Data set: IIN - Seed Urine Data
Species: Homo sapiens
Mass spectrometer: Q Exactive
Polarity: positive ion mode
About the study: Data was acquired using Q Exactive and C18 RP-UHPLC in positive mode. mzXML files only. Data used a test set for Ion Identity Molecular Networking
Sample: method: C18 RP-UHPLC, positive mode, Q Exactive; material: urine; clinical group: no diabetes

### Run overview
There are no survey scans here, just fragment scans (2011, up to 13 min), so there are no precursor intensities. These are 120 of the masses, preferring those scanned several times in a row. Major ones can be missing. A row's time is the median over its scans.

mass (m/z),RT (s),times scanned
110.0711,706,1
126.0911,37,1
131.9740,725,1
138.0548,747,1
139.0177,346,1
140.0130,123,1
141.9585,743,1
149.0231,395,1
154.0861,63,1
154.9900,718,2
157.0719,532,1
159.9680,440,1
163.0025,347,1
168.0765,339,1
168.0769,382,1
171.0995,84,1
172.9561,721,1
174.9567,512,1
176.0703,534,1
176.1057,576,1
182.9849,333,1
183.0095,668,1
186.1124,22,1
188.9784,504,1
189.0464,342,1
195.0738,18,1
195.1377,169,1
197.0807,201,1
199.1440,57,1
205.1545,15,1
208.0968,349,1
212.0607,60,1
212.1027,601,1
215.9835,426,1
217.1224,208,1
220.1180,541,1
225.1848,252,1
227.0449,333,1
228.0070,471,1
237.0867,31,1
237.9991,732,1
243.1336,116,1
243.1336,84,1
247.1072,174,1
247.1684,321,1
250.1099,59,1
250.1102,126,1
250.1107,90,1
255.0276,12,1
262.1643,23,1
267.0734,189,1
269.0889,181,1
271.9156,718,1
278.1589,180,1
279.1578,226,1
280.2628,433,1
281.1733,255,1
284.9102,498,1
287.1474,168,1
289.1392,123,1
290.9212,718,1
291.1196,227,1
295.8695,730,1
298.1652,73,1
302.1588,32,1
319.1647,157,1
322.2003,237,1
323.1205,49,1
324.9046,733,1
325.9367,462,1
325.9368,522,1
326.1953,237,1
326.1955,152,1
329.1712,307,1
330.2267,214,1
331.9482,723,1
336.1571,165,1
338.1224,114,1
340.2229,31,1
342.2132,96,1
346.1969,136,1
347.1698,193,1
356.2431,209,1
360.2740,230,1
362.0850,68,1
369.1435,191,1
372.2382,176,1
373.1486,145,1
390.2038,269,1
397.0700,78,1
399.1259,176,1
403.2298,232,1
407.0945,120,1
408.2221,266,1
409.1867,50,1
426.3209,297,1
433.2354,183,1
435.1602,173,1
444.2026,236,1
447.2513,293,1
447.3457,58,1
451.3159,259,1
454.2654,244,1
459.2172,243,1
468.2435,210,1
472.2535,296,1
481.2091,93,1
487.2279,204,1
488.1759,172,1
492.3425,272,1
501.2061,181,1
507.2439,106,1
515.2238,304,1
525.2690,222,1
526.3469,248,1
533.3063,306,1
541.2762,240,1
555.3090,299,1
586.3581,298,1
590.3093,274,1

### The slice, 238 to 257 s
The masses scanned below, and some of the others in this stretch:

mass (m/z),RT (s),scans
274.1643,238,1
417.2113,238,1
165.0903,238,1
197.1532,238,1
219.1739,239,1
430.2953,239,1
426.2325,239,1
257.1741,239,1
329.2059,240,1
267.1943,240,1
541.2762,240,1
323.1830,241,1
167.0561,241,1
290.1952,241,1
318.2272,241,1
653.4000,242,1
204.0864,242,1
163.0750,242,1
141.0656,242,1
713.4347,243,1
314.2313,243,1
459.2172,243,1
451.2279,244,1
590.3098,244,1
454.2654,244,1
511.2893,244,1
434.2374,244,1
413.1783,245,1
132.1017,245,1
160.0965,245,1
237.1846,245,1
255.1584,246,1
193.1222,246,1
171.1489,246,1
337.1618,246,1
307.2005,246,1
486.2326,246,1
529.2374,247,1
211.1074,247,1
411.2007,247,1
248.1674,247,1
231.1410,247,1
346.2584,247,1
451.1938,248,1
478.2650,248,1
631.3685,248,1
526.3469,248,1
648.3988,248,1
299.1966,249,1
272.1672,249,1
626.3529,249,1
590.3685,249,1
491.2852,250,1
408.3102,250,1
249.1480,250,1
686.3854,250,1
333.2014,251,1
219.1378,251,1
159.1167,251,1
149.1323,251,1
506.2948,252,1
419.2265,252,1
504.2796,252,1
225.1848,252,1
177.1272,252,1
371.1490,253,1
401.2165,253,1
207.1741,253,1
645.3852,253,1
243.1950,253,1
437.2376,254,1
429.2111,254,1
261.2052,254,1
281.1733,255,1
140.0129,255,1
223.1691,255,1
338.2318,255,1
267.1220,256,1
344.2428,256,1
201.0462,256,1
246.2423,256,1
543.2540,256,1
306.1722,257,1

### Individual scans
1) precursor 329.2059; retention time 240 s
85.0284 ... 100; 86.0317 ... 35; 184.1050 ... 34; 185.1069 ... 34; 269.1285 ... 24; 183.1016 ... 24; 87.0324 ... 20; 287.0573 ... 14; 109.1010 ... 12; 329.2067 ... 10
Best ion formula, uncertain: C16H29N2O5+. Another ion of the same compound would help confirm this.

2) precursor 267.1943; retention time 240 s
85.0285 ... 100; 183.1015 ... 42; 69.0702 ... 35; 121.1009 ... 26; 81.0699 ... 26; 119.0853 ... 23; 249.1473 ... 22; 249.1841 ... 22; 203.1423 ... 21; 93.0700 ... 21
Best ion formula, uncertain: C16H27O3+. A better scan would help confirm this. Estimated probability 0.81.
Fragment ions:
  69.0702 = C5H9+ (C11H18O3 lost)
  81.0699 = C6H9+ (C10H18O3 lost)
  85.0285 = C4H5O2+ (C12H22O lost)
  93.0700 = C7H9+ (C9H18O3 lost)
  119.0853 = C9H11+ (C7H16O3 lost)
  121.1009 = C9H13+ (C7H14O3 lost)
  183.1015 = C10H15O3+ (C6H12 lost)
  203.1423 = C14H19O+
  249.1841 = C16H25O2+ (H2O lost)

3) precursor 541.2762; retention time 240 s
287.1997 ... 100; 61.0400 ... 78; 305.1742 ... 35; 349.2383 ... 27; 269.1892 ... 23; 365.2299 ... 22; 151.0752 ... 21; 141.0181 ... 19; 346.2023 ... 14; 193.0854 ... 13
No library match. No formula scored well.

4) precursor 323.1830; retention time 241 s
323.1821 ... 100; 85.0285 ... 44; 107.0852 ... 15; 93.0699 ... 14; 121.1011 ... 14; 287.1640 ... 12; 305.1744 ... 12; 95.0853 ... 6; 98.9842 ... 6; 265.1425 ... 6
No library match. No formula scored well. Small ions: 121.1011 C9H13+, 107.0852 C8H11+, 95.0853 C7H11+, 93.0699 C7H9+, 85.0285 C4H5O2+.

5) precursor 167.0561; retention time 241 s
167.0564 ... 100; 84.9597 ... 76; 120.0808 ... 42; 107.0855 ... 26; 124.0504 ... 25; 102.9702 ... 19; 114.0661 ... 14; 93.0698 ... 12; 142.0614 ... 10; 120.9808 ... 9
Ion C6H7N4O2+, likely [M+H]+ of C6H6N4O2; structure open. Some main peaks are unassigned, so the spectrum may be mixed.

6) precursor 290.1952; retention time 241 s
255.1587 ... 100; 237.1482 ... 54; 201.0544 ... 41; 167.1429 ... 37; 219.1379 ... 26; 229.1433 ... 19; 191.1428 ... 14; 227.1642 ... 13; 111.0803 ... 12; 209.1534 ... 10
Ion C14H28NO5+, likely [M+NH4]+ of C14H24O5; structure open. Estimated probability 0.99.
Fragment ions:
  111.0803 = C7H11O+ (C7H17NO4 lost)
  167.1429 = C11H19O+ (C3H9NO4 lost)
  191.1428 = C13H19O+
  209.1534 = C13H21O2+
  219.1379 = C14H19O2+
  227.1642 = C13H23O3+ (CH5NO2 lost)
  229.1433 = C12H21O4+ (C2H7NO lost)
  237.1482 = C14H21O3+ (2 H2O + NH3 lost)
  255.1587 = C14H23O4+ (H2O + NH3 lost)

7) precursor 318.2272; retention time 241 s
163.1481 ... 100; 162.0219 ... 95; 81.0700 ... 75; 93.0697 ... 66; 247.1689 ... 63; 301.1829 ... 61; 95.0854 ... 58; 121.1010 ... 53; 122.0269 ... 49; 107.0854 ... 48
The ion is C16H32NO5+. Another ion of the same compound would help confirm this. Estimated probability 0.90.
Fragment ions:
  81.0700 = C6H9+
  93.0697 = C7H9+
  95.0854 = C7H11+
  107.0854 = C8H11+
  121.1010 = C9H13+
  163.1481 = C12H19+
  247.1689 = C16H23O2+

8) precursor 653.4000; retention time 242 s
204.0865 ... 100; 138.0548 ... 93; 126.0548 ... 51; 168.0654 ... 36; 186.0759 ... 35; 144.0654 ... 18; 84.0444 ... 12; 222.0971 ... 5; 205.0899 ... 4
Tentatively CC(=O)NC1C(OC2CCC3(C)C(C2)CC(O)C2C3CCC3(C)C(C(C)CCC(=O)NCC(=O)O)CCC23)OC(CO)C(O)C1O or a related isomer (C34H56N2O10, [M+H]+). Estimated probability 0.51. Class: Steroids and steroid derivatives.
Fragment ions:
  84.0444 = C4H6NO+
  126.0548 = C6H8NO2+
  138.0548 = C7H8NO2+
  144.0654 = C6H10NO3+
  168.0654 = C8H10NO3+
  186.0759 = C8H12NO4+
  204.0865 = C8H14NO5+
  222.0971 = C8H16NO6+

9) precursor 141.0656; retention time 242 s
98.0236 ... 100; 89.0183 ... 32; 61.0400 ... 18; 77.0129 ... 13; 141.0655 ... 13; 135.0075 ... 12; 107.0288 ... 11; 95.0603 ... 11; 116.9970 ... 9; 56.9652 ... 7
Ion C6H9N2O2+, likely [M+H]+ of C6H8N2O2; structure open. Estimated probability 0.73.
Fragment ions:
  77.0129 = C4HN2+
  95.0603 = C5H7N2+ (CH2O2 lost)
  98.0236 = C4H4NO2+ (C2H5N lost)
  141.0655 = C6H9N2O2+ precursor

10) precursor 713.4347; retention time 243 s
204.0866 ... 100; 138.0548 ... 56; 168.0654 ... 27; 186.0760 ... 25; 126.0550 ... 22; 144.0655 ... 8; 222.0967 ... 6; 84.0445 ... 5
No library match. No formula scored well. Small ions: 168.0654 C8H10NO3+, 144.0655 C6H10NO3+, 138.0548 C7H8NO2+, 126.0550 C6H8NO2+, 84.0445 C4H6NO+.

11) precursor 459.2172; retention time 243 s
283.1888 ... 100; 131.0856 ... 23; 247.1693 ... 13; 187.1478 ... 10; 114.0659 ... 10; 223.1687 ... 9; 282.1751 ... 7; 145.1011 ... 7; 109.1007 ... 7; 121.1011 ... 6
Best ion formula, uncertain: C20H36NaO10+. A better scan would help confirm this. Estimated probability 0.57.
Fragment ions:
  109.1007 = C8H13+
  121.1011 = C9H13+
  131.0856 = C10H11+
  145.1011 = C11H13+
  187.1478 = C14H19+
  223.1687 = C14H23O2+
  247.1693 = C16H23O2+
  283.1888 = C14H28NaO4+ (C6H8O6 lost)

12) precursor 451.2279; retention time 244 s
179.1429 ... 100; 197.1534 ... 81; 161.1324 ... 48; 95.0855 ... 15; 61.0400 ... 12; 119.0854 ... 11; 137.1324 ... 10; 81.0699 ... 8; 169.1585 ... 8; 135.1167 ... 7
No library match. Candidate ion formulas, none certain: C19H35N2O10+ 0.44. Small ions: 169.1585 C11H21O+, 161.1324 C12H17+, 137.1324 C10H17+, 135.1167 C10H15+, 119.0854 C9H11+, 95.0855 C7H11+, 81.0699 C6H9+.

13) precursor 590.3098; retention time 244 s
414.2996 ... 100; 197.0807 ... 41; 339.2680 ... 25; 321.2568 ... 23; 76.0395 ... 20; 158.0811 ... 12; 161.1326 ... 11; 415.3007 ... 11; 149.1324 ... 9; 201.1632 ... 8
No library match. Candidate ion formulas, none certain: C35H44NO7+ 0.59; C28H49NO10P+ 0.11. If C35H44NO7+: fragment formulas: 339.2680 C24H35O+, 321.2568 C24H33+, 201.1632 C15H21+, 197.0807 C10H13O4+, 161.1326 C12H17+, 158.0811 C7H12NO3+, 149.1324 C11H17+, 76.0395 C2H6NO2+.

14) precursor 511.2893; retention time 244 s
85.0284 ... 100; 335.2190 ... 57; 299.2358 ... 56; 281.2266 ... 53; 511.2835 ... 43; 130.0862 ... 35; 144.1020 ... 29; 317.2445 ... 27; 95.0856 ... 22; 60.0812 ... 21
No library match. No formula scored well. Small ions: 144.1020 C7H14NO2+, 130.0862 C6H12NO2+, 95.0856 C7H11+, 85.0284 C4H5O2+, 60.0812 C3H10N+. Often a marker: 85.0284 (the acylcarnitine marker); isomers are possible.

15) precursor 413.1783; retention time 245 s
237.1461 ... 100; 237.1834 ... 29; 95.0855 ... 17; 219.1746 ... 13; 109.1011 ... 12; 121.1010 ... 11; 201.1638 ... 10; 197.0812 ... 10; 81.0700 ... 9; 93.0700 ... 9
Ion C18H30NaO9+, likely [M+Na]+ of C18H30O9; structure open. Estimated probability 0.89.
Fragment ions:
  81.0700 = C6H9+
  93.0700 = C7H9+
  95.0855 = C7H11+
  109.1011 = C8H13+
  121.1010 = C9H13+
  197.0812 = C10H13O4+
  201.1638 = C15H21+
  219.1746 = C15H23O+ (C3H7NaO8 lost)
  237.1461 = C12H22NaO3+ (C6H8O6 lost)
  237.1834 = C13H26NaO2+ (C5H4O7 lost)

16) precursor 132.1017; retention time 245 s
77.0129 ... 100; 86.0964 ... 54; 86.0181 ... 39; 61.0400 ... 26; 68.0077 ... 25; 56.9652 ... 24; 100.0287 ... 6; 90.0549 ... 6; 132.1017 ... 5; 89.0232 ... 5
Ion C6H14NO2+, likely [M+H]+ of C6H13NO2; structure open. Some main peaks are unassigned, so the spectrum may be mixed.

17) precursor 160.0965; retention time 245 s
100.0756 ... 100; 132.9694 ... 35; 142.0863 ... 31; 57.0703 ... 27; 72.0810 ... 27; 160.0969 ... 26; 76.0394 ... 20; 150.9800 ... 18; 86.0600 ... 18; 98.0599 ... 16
Ion C7H14NO3+, likely [M+H]+ of C7H13NO3; structure open. Estimated probability 0.98.
Possible structures for C7H13NO3 [M+H]+ (probability):
  Gly-C5:0, CCCCC(=O)NCC(=O)O (7%)
  Isovalerylglycine, CC(C)CC(=O)NCC(=O)O (4%)
  2-methylbutyrylglycine, CCC(C)C(=O)NCC(=O)O (3%)
  not listed (86%)
Fragment ions:
  57.0703 = C4H9+ (C3H5NO3 lost)
  72.0810 = C4H10N+ (C3H4O3 lost)
  76.0394 = C2H6NO2+ (C5H8O lost)
  86.0600 = C4H8NO+ (C3H6O2 lost)
  98.0599 = C5H8NO+ (C2H6O2 lost)
  100.0756 = C5H10NO+ (C2H4O2 lost)
  142.0863 = C7H12NO2+ (H2O lost)
  160.0969 = C7H14NO3+ precursor

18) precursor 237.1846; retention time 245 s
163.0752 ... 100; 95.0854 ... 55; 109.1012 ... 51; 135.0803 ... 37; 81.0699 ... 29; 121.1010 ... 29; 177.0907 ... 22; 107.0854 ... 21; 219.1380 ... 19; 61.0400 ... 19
The ion is C15H25O2+. Estimated probability 1.00.
Possible structures (probability):
  farnesoic acid, CC(C)=CCCC(C)=CCCC(C)=CC(=O)O as [M+H]+ (7%)
  CC(=CC(=O)O)CCC1C(C)(C)CCCC1(C)O as [M+H-H2O]+ (3%)
  not listed (90%)
Fragment ions:
  81.0699 = C6H9+ (C9H16O2 lost)
  95.0854 = C7H11+ (C8H14O2 lost)
  107.0854 = C8H11+ (C7H14O2 lost)
  109.1012 = C8H13+ (C7H12O2 lost)
  121.1010 = C9H13+ (C6H12O2 lost)
  135.0803 = C9H11O+ (C6H14O lost)

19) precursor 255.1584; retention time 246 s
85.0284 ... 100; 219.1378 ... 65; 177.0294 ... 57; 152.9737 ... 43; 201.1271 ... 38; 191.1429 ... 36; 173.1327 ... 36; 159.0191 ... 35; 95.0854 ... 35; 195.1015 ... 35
Comes out with scan 6, and together they fit one molecule, C14H24O5, as [M+NH4]+ there and [M+H-H2O]+ here. So this ion is probably C14H23O4+.
Fragment ions:
  85.0284 = C4H5O2+ (C10H18O2 lost)
  95.0854 = C7H11+ (C7H12O4 lost)
  173.1327 = C13H17+
  191.1429 = C13H19O+ (CH2O2 + H2O lost)
  195.1015 = C11H15O3+ (C3H8O lost)
  201.1271 = C14H17O+ (3 H2O lost)
  219.1378 = C14H19O2+ (2 H2O lost)

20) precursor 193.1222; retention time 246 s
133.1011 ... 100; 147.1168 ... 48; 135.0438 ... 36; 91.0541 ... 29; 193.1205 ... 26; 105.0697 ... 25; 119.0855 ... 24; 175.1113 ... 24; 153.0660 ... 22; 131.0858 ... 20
The ion is C12H17O2+. Estimated probability 1.00.
Fragment ions:
  91.0541 = C7H7+ (C5H10O2 lost)
  105.0697 = C8H9+ (C4H8O2 lost)
  119.0855 = C9H11+ (C3H6O2 lost)
  131.0858 = C10H11+ (C2H6O2 lost)
  133.1011 = C10H13+ (C2H4O2 lost)
  135.0438 = C8H7O2+ (C4H10 lost)
  147.1168 = C11H15+ (CH2O2 lost)
  175.1113 = C12H15O+ (H2O lost)
  193.1205 = C12H17O2+ precursor

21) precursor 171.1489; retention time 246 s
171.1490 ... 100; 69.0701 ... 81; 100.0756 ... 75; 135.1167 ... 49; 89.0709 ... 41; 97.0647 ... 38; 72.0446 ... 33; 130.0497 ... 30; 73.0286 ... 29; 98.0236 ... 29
Ion C9H19N2O+, likely [M+H]+ of C9H18N2O; structure open. Estimated probability 0.85.
Possible structures for C9H18N2O [M+H]+ (probability):
  3-Cyclohexyl-1,1-dimethylurea, CN(C)C(=O)NC1CCCCC1 (12%)
  not listed (88%)
Fragment ions:
  69.0701 = C5H9+ (C4H10N2O lost)
  72.0446 = C3H6NO+ (C6H13N lost)
  89.0709 = C3H9N2O+ (C6H10 lost)
  97.0647 = C6H9O+ (C3H10N2 lost)
  100.0756 = C5H10NO+ (C4H9N lost)
  171.1490 = C9H19N2O+ precursor

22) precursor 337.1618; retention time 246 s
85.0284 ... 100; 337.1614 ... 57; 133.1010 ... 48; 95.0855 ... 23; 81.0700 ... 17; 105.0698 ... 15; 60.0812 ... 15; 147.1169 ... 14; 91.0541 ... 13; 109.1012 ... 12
Best ion formula, uncertain: C16H26NaO6+. Another ion of the same compound would help confirm this. Estimated probability 0.81.
Fragment ions:
  81.0700 = C6H9+
  85.0284 = C4H5O2+
  91.0541 = C7H7+
  95.0855 = C7H11+
  105.0698 = C8H9+
  109.1012 = C8H13+
  133.1010 = C10H13+
  147.1169 = C11H15+ (C5H11NaO6 lost)
  337.1614 = C16H26NaO6+ precursor

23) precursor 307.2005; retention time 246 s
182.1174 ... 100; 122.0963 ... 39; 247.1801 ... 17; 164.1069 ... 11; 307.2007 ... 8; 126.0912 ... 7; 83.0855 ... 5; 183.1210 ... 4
Best ion formula, uncertain: C17H27N2O3+. Estimated probability 0.51.
Fragment ions:
  83.0855 = C6H11+
  122.0963 = C8H12N+ (C9H15NO3 lost)
  126.0912 = C7H12NO+ (C10H15NO2 lost)
  164.1069 = C10H14NO+ (C7H13NO2 lost)
  182.1174 = C10H16NO2+ (C7H11NO lost)
  247.1801 = C15H23N2O+ (C2H4O2 lost)
  307.2007 = C17H27N2O3+ precursor

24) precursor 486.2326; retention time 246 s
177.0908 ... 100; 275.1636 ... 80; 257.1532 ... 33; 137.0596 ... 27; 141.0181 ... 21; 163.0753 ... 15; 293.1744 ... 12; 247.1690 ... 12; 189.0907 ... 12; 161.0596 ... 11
Ion C23H36NO10+, likely [M+NH4]+ of C23H32O10; structure open. Estimated probability 0.98.
Fragment ions:
  137.0596 = C8H9O2+
  141.0181 = C6H5O4+
  161.0596 = C10H9O2+
  163.0753 = C10H11O2+
  177.0908 = C11H13O2+
  189.0907 = C12H13O2+
  247.1690 = C16H23O2+
  257.1532 = C17H21O2+
  275.1636 = C17H23O3+
  293.1744 = C17H25O4+ (C6H11NO6 lost)

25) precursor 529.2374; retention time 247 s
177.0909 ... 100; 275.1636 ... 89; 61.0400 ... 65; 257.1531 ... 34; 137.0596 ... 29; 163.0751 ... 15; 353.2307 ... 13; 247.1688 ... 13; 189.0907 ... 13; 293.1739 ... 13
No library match. Candidate ion formulas, none certain: C24H37N2O11+ 0.21.

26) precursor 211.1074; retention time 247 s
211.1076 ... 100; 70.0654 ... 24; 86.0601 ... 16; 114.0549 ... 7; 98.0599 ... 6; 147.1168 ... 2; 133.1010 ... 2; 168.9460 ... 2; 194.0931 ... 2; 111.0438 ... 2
Tentatively Cyclic-Pro-hyp, O=C1C2CC(O)CN2C(=O)C2CCCN12 or a related isomer (C10H14N2O3, [M+H]+). Estimated probability 0.59. Class: Carboxylic acids and derivatives.
Fragment ions:
  70.0654 = C4H8N+ (C6H7NO3 lost)
  86.0601 = C4H8NO+ (C6H7NO2 lost)
  98.0599 = C5H8NO+ (C5H7NO2 lost)
  111.0438 = C6H7O2+ (C4H8N2O lost)
  114.0549 = C5H8NO2+ (C5H7NO lost)
  211.1076 = C10H15N2O3+ precursor

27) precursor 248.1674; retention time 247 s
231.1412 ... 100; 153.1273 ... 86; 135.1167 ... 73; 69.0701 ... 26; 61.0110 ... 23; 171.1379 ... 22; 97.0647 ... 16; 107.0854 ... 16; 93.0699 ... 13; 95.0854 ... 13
The ion is C12H26NO2S+. Estimated probability 0.98.
Fragment ions:
  61.0110 = C2H5S+ (C10H21NO2 lost)
  69.0701 = C5H9+ (C7H17NO2S lost)
  93.0699 = C7H9+
  95.0854 = C7H11+
  97.0647 = C6H9O+
  107.0854 = C8H11+
  135.1167 = C10H15+
  153.1273 = C10H17O+
  171.1379 = C10H19O2+ (C2H7NS lost)
  231.1412 = C12H23O2S+ (NH3 lost)

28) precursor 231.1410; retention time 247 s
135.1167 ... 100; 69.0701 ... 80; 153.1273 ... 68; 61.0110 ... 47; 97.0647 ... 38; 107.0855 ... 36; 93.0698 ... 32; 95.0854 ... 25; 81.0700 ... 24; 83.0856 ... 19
The ion is C12H23O2S+. Estimated probability 0.99.
Fragment ions:
  61.0110 = C2H5S+ (C10H18O2 lost)
  69.0701 = C5H9+ (C7H14O2S lost)
  81.0700 = C6H9+ (C6H14O2S lost)
  83.0856 = C6H11+ (C6H12O2S lost)
  93.0698 = C7H9+
  95.0854 = C7H11+ (C5H12O2S lost)
  97.0647 = C6H9O+ (C6H14OS lost)
  107.0855 = C8H11+
  135.1167 = C10H15+
  153.1273 = C10H17O+ (C2H6OS lost)

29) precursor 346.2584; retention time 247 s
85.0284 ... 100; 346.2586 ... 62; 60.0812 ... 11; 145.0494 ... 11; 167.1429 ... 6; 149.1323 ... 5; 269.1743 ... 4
acylcarnitine; CAR 11:0;O; C18H35NO5; [M+H]+. Only the carbons, unsaturation and extra oxygens of the chain are known.
Fragment ions:
  60.0812 = C3H10N+
  85.0284 = C4H5O2+
  145.0494 = C6H9O4+
  149.1323 = C11H17+
  167.1429 = C11H19O+ (C7H17NO4 lost)
  269.1743 = C15H25O4+
  346.2586 = C18H36NO5+ precursor

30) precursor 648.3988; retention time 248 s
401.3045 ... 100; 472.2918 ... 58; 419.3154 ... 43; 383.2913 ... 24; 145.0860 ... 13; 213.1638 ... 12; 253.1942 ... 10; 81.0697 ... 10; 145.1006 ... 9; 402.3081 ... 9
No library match. No formula scored well. Small ions: 145.1006 C11H13+, 145.0860 C7H13O3+, 81.0697 C6H9+.

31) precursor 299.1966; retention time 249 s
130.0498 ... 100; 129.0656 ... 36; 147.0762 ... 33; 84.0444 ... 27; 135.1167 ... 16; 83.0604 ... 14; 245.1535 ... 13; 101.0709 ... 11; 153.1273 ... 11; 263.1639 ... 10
The ion is C15H27N2O4+. Estimated probability 1.00. Class: Carboxylic acids and derivatives.
Fragment ions:
  83.0604 = C4H7N2+
  84.0444 = C4H6NO+
  101.0709 = C4H9N2O+ (C11H18O3 lost)
  129.0656 = C5H9N2O2+ (C10H18O2 lost)
  130.0498 = C5H8NO3+ (C10H19NO lost)
  135.1167 = C10H15+ (C5H12N2O4 lost)
  147.0762 = C5H11N2O3+ (C10H16O lost)
  153.1273 = C10H17O+ (C5H10N2O3 lost)

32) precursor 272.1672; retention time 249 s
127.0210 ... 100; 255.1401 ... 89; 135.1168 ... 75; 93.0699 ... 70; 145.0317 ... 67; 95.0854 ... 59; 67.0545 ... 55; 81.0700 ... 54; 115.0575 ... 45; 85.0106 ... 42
The ion is C14H26NO2S+. Estimated probability 0.93.
Fragment ions:
  67.0545 = C5H7+
  81.0700 = C6H9+ (C8H17NO2S lost)
  85.0106 = C4H5S+ (C10H21NO2 lost)
  93.0699 = C7H9+ (C7H17NO2S lost)
  95.0854 = C7H11+ (C7H15NO2S lost)
  115.0575 = C6H11S+ (C8H15NO2 lost)
  127.0210 = C6H7OS+ (C8H19NO lost)
  135.1168 = C10H15+ (C4H11NO2S lost)
  145.0317 = C6H9O2S+ (C8H17N lost)
  255.1401 = C14H23O2S+ (NH3 lost)

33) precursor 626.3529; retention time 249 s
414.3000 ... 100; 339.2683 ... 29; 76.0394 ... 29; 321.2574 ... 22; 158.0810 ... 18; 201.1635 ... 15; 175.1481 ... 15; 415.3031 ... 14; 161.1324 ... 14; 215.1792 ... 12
Ion C32H52NO11+, likely [M+H]+ of C32H51NO11; structure open. Estimated probability 0.97. Class: Steroids and steroid derivatives.
Possible structures for C32H51NO11 [M+H]+ (probability):
  Glycochenodeoxycholic acid 3-glucuronide, CC(CCC(=O)NCC(=O)O)C1CCC2C3C(O)CC4CC(OC5OC(C(=O)O)C(O)C(O)C5O)CCC4(C)C3CCC12C (17%)
  CC(CCC(=O)NCC(=O)O)C1CCC2C3CCC4CC(OC5OC(C(=O)O)C(O)C(O)C5O)CCC4(C)C3CC(O)C12C (in silico) (12%)
  not listed (71%)
Fragment ions:
  76.0394 = C2H6NO2+
  158.0810 = C7H12NO3+
  161.1324 = C12H17+
  175.1481 = C13H19+
  201.1635 = C15H21+
  215.1792 = C16H23+
  321.2574 = C24H33+
  339.2683 = C24H35O+
  414.3000 = C26H40NO3+

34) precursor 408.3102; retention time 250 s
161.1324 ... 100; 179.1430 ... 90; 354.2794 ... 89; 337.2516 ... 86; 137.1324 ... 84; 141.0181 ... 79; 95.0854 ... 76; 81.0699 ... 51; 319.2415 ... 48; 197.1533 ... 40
The ion is C24H42NO4+. Estimated probability 0.99. Class: Steroids and steroid derivatives.
Fragment ions:
  81.0699 = C6H9+
  95.0854 = C7H11+
  137.1324 = C10H17+
  141.0181 = C6H5O4+
  161.1324 = C12H17+
  179.1430 = C12H19O+
  197.1533 = C12H21O2+
  319.2415 = C24H31+
  337.2516 = C24H33O+
  354.2794 = C24H36NO+ (3 H2O lost)

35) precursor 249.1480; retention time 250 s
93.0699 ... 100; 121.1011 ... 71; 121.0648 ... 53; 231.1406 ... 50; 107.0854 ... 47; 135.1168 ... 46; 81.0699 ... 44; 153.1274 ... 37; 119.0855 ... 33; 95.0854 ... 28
The ion is C15H21O3+. Estimated probability 1.00.
Fragment ions:
  81.0699 = C6H9+ (C9H12O3 lost)
  93.0699 = C7H9+ (C8H12O3 lost)
  95.0854 = C7H11+ (C8H10O3 lost)
  107.0854 = C8H11+ (C7H10O3 lost)
  119.0855 = C9H11+ (C6H10O3 lost)
  121.0648 = C8H9O+ (C7H12O2 lost)
  121.1011 = C9H13+ (C6H8O3 lost)
  135.1168 = C10H15+ (C5H6O3 lost)
  153.1274 = C10H17O+ (C5H4O2 lost)

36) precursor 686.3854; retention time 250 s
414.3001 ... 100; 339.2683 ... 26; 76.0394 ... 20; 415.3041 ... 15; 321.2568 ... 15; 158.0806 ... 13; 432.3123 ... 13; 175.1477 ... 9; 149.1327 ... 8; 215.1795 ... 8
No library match. Candidate ion formulas, none certain: C33H56N3O12+ 0.19. Small ions: 149.1327 C11H17+, 76.0394 C2H6NO2+.

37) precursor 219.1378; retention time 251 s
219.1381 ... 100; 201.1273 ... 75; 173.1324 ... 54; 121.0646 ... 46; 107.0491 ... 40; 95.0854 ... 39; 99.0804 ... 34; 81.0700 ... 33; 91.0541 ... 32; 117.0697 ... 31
The ion is C14H19O2+. Estimated probability 1.00.
Fragment ions:
  81.0700 = C6H9+ (C8H10O2 lost)
  91.0541 = C7H7+ (C7H12O2 lost)
  95.0854 = C7H11+ (C7H8O2 lost)
  99.0804 = C6H11O+ (C8H8O lost)
  107.0491 = C7H7O+ (C7H12O lost)
  117.0697 = C9H9+ (C5H10O2 lost)
  121.0646 = C8H9O+ (C6H10O lost)
  173.1324 = C13H17+ (CH2O2 lost)
  201.1273 = C14H17O+ (H2O lost)
  219.1381 = C14H19O2+ precursor

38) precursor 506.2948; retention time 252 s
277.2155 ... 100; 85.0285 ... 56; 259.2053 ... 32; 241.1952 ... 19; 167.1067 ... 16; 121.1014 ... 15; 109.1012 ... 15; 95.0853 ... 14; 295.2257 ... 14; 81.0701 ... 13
Ion C24H44NO10+, likely [M+NH4]+ of C24H40O10; structure open. Estimated probability 0.95. Class: Fatty Acyls.
Fragment ions:
  81.0701 = C6H9+
  85.0285 = C4H5O2+
  95.0853 = C7H11+
  109.1012 = C8H13+
  121.1014 = C9H13+
  167.1067 = C10H15O2+
  241.1952 = C18H25+
  259.2053 = C18H27O+
  277.2155 = C18H29O2+
  295.2257 = C18H31O3+

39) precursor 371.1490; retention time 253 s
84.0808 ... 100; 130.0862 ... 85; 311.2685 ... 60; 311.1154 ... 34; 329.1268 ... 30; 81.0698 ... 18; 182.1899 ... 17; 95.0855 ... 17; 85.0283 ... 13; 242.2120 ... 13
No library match. No formula scored well. Small ions: 130.0862 C6H12NO2+, 95.0855 C7H11+, 85.0283 C4H5O2+, 84.0808 C5H10N+, 81.0698 C6H9+. Often a marker: 84.0808 (lysine or pipecolate immonium); isomers are possible.

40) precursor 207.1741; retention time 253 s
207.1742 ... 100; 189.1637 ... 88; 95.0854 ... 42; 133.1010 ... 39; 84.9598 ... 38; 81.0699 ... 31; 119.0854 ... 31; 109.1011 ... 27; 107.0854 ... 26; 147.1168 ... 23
The ion is C14H23O+. Estimated probability 1.00.
Fragment ions:
  81.0699 = C6H9+ (C8H14O lost)
  95.0854 = C7H11+ (C7H12O lost)
  107.0854 = C8H11+ (C6H12O lost)
  109.1011 = C8H13+ (C6H10O lost)
  119.0854 = C9H11+ (C5H12O lost)
  133.1010 = C10H13+ (C4H10O lost)
  147.1168 = C11H15+ (C3H8O lost)
  189.1637 = C14H21+ (H2O lost)
  207.1742 = C14H23O+ precursor

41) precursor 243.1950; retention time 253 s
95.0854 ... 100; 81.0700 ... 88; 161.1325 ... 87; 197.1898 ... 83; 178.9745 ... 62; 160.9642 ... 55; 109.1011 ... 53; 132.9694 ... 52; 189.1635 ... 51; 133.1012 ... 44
Ion C14H27O3+, likely [M+H]+ of C14H26O3; structure open. Estimated probability 0.84.
Possible structures for C14H26O3 [M+H]+ (probability):
  13-keto myristic acid, CC(=O)CCCCCCCCCCCC(=O)O (11%)
  not listed (89%)
Fragment ions:
  81.0700 = C6H9+ (C8H18O3 lost)
  95.0854 = C7H11+ (C7H16O3 lost)
  109.1011 = C8H13+ (C6H14O3 lost)
  133.1012 = C10H13+
  161.1325 = C12H17+
  189.1635 = C14H21+ (3 H2O lost)
  197.1898 = C13H25O+ (CH2O2 lost)

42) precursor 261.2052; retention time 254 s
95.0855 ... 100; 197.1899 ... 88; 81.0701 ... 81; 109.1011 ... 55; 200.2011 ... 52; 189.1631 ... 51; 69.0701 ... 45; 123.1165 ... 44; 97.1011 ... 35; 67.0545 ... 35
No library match. No formula scored well. Neutral losses: CH2O2 + H2O to 197.1899. Small ions: 97.1011 C7H13+, 69.0701 C5H9+.

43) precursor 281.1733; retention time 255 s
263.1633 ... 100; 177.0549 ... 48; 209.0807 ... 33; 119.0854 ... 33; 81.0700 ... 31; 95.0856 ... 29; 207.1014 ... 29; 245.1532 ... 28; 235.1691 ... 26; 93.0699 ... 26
The ion is C16H25O4+. Estimated probability 1.00.
Fragment ions:
  81.0700 = C6H9+
  93.0699 = C7H9+ (C9H16O4 lost)
  95.0856 = C7H11+ (C9H14O4 lost)
  119.0854 = C9H11+ (C7H14O4 lost)
  207.1014 = C12H15O3+ (C4H10O lost)
  209.0807 = C11H13O4+ (C5H12 lost)
  235.1691 = C15H23O2+ (CH2O2 lost)
  245.1532 = C16H21O2+ (2 H2O lost)
  263.1633 = C16H23O3+ (H2O lost)

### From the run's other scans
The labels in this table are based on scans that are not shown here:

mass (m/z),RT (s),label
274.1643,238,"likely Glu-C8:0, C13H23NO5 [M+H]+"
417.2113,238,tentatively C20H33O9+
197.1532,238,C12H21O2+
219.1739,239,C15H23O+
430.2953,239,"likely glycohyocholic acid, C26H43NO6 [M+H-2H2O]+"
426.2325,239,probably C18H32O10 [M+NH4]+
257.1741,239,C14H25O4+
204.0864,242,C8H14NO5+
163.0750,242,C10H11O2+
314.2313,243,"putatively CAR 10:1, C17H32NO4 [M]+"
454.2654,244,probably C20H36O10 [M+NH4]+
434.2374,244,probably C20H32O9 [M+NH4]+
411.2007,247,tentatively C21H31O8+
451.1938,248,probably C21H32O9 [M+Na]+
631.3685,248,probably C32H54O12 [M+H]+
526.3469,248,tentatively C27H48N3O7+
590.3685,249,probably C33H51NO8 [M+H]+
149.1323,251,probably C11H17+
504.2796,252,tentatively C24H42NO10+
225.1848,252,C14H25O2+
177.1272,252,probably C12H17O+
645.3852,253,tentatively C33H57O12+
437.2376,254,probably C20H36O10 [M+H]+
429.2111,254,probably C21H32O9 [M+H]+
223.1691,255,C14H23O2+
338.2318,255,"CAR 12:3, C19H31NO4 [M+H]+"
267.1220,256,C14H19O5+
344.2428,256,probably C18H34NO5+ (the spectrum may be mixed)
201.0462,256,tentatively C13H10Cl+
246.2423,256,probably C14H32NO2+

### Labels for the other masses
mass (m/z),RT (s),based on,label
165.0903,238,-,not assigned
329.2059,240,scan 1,tentatively C16H29N2O5+
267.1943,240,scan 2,tentatively C16H27O3+
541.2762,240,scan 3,not assigned
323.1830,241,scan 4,not assigned
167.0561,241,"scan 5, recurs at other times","probably C6H6N4O2 [M+H]+ (the spectrum may be mixed) (perhaps background, or a peak's tail)"
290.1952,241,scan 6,probably C14H24O5 [M+NH4]+
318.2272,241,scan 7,probably C16H32NO5+
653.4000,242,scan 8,"tentatively CC(=O)NC1C(OC2CCC3(C)C(C2)CC(O)C2C3CCC3(C)C(C(C)CCC(=O)NCC(=O)O)CCC23)OC(CO)C(O)C1O or an isomer, C34H56N2O10 [M+H]+"
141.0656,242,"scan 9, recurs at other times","probably C6H8N2O2 [M+H]+ (perhaps background, or a peak's tail)"
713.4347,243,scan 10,not assigned
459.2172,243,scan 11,tentatively C20H36NaO10+
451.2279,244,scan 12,not assigned
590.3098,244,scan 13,not assigned
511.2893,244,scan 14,not assigned
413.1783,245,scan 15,probably C18H30O9 [M+Na]+
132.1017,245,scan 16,probably C6H13NO2 [M+H]+ (the spectrum may be mixed)
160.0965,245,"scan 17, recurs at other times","probably C7H13NO3 [M+H]+ (perhaps background, or a peak's tail)"
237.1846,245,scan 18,C15H25O2+
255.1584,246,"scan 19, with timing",probably [M+H-H2O]+ of the molecule that gives 290.1952 (C14H24O5)
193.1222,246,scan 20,C12H17O2+
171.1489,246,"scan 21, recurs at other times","probably C9H18N2O [M+H]+ (perhaps background, or a peak's tail)"
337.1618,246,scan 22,tentatively C16H26NaO6+
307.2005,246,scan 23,tentatively C17H27N2O3+
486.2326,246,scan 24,probably C23H32O10 [M+NH4]+
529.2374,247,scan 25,not assigned
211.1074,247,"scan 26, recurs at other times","tentatively Cyclic-Pro-hyp or an isomer, C10H14N2O3 [M+H]+ (perhaps background, or a peak's tail)"
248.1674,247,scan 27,C12H26NO2S+
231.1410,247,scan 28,C12H23O2S+
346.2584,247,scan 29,"CAR 11:0;O, C18H35NO5 [M+H]+"
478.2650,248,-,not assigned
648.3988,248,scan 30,not assigned
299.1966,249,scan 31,C15H27N2O4+
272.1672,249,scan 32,C14H26NO2S+
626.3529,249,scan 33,probably C32H51NO11 [M+H]+
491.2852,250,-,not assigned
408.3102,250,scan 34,C24H42NO4+
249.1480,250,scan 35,C15H21O3+
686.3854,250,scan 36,not assigned
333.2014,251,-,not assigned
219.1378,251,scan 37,C14H19O2+
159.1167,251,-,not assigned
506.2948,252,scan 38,probably C24H40O10 [M+NH4]+
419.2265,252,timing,probably [M+H-H2O]+ of the molecule that gives 437.2376 (C20H36O10)
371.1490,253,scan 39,not assigned
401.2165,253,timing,probably [M+H-2H2O]+ of the molecule that gives 437.2376 (C20H36O10)
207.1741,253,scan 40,C14H23O+
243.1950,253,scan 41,probably C14H26O3 [M+H]+
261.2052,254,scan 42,not assigned
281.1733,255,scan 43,C16H25O4+
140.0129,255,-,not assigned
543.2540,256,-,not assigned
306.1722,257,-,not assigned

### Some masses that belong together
- At 241 s, 2 masses probably come from one molecule, C14H24O5: 290.1952 [M+NH4]+ and 255.1584 [M+H-H2O]+.
- At 254 s, 3 masses probably come from one molecule, C20H36O10: 437.2376 [M+H]+, 419.2265 [M+H-H2O]+ and 401.2165 [M+H-2H2O]+.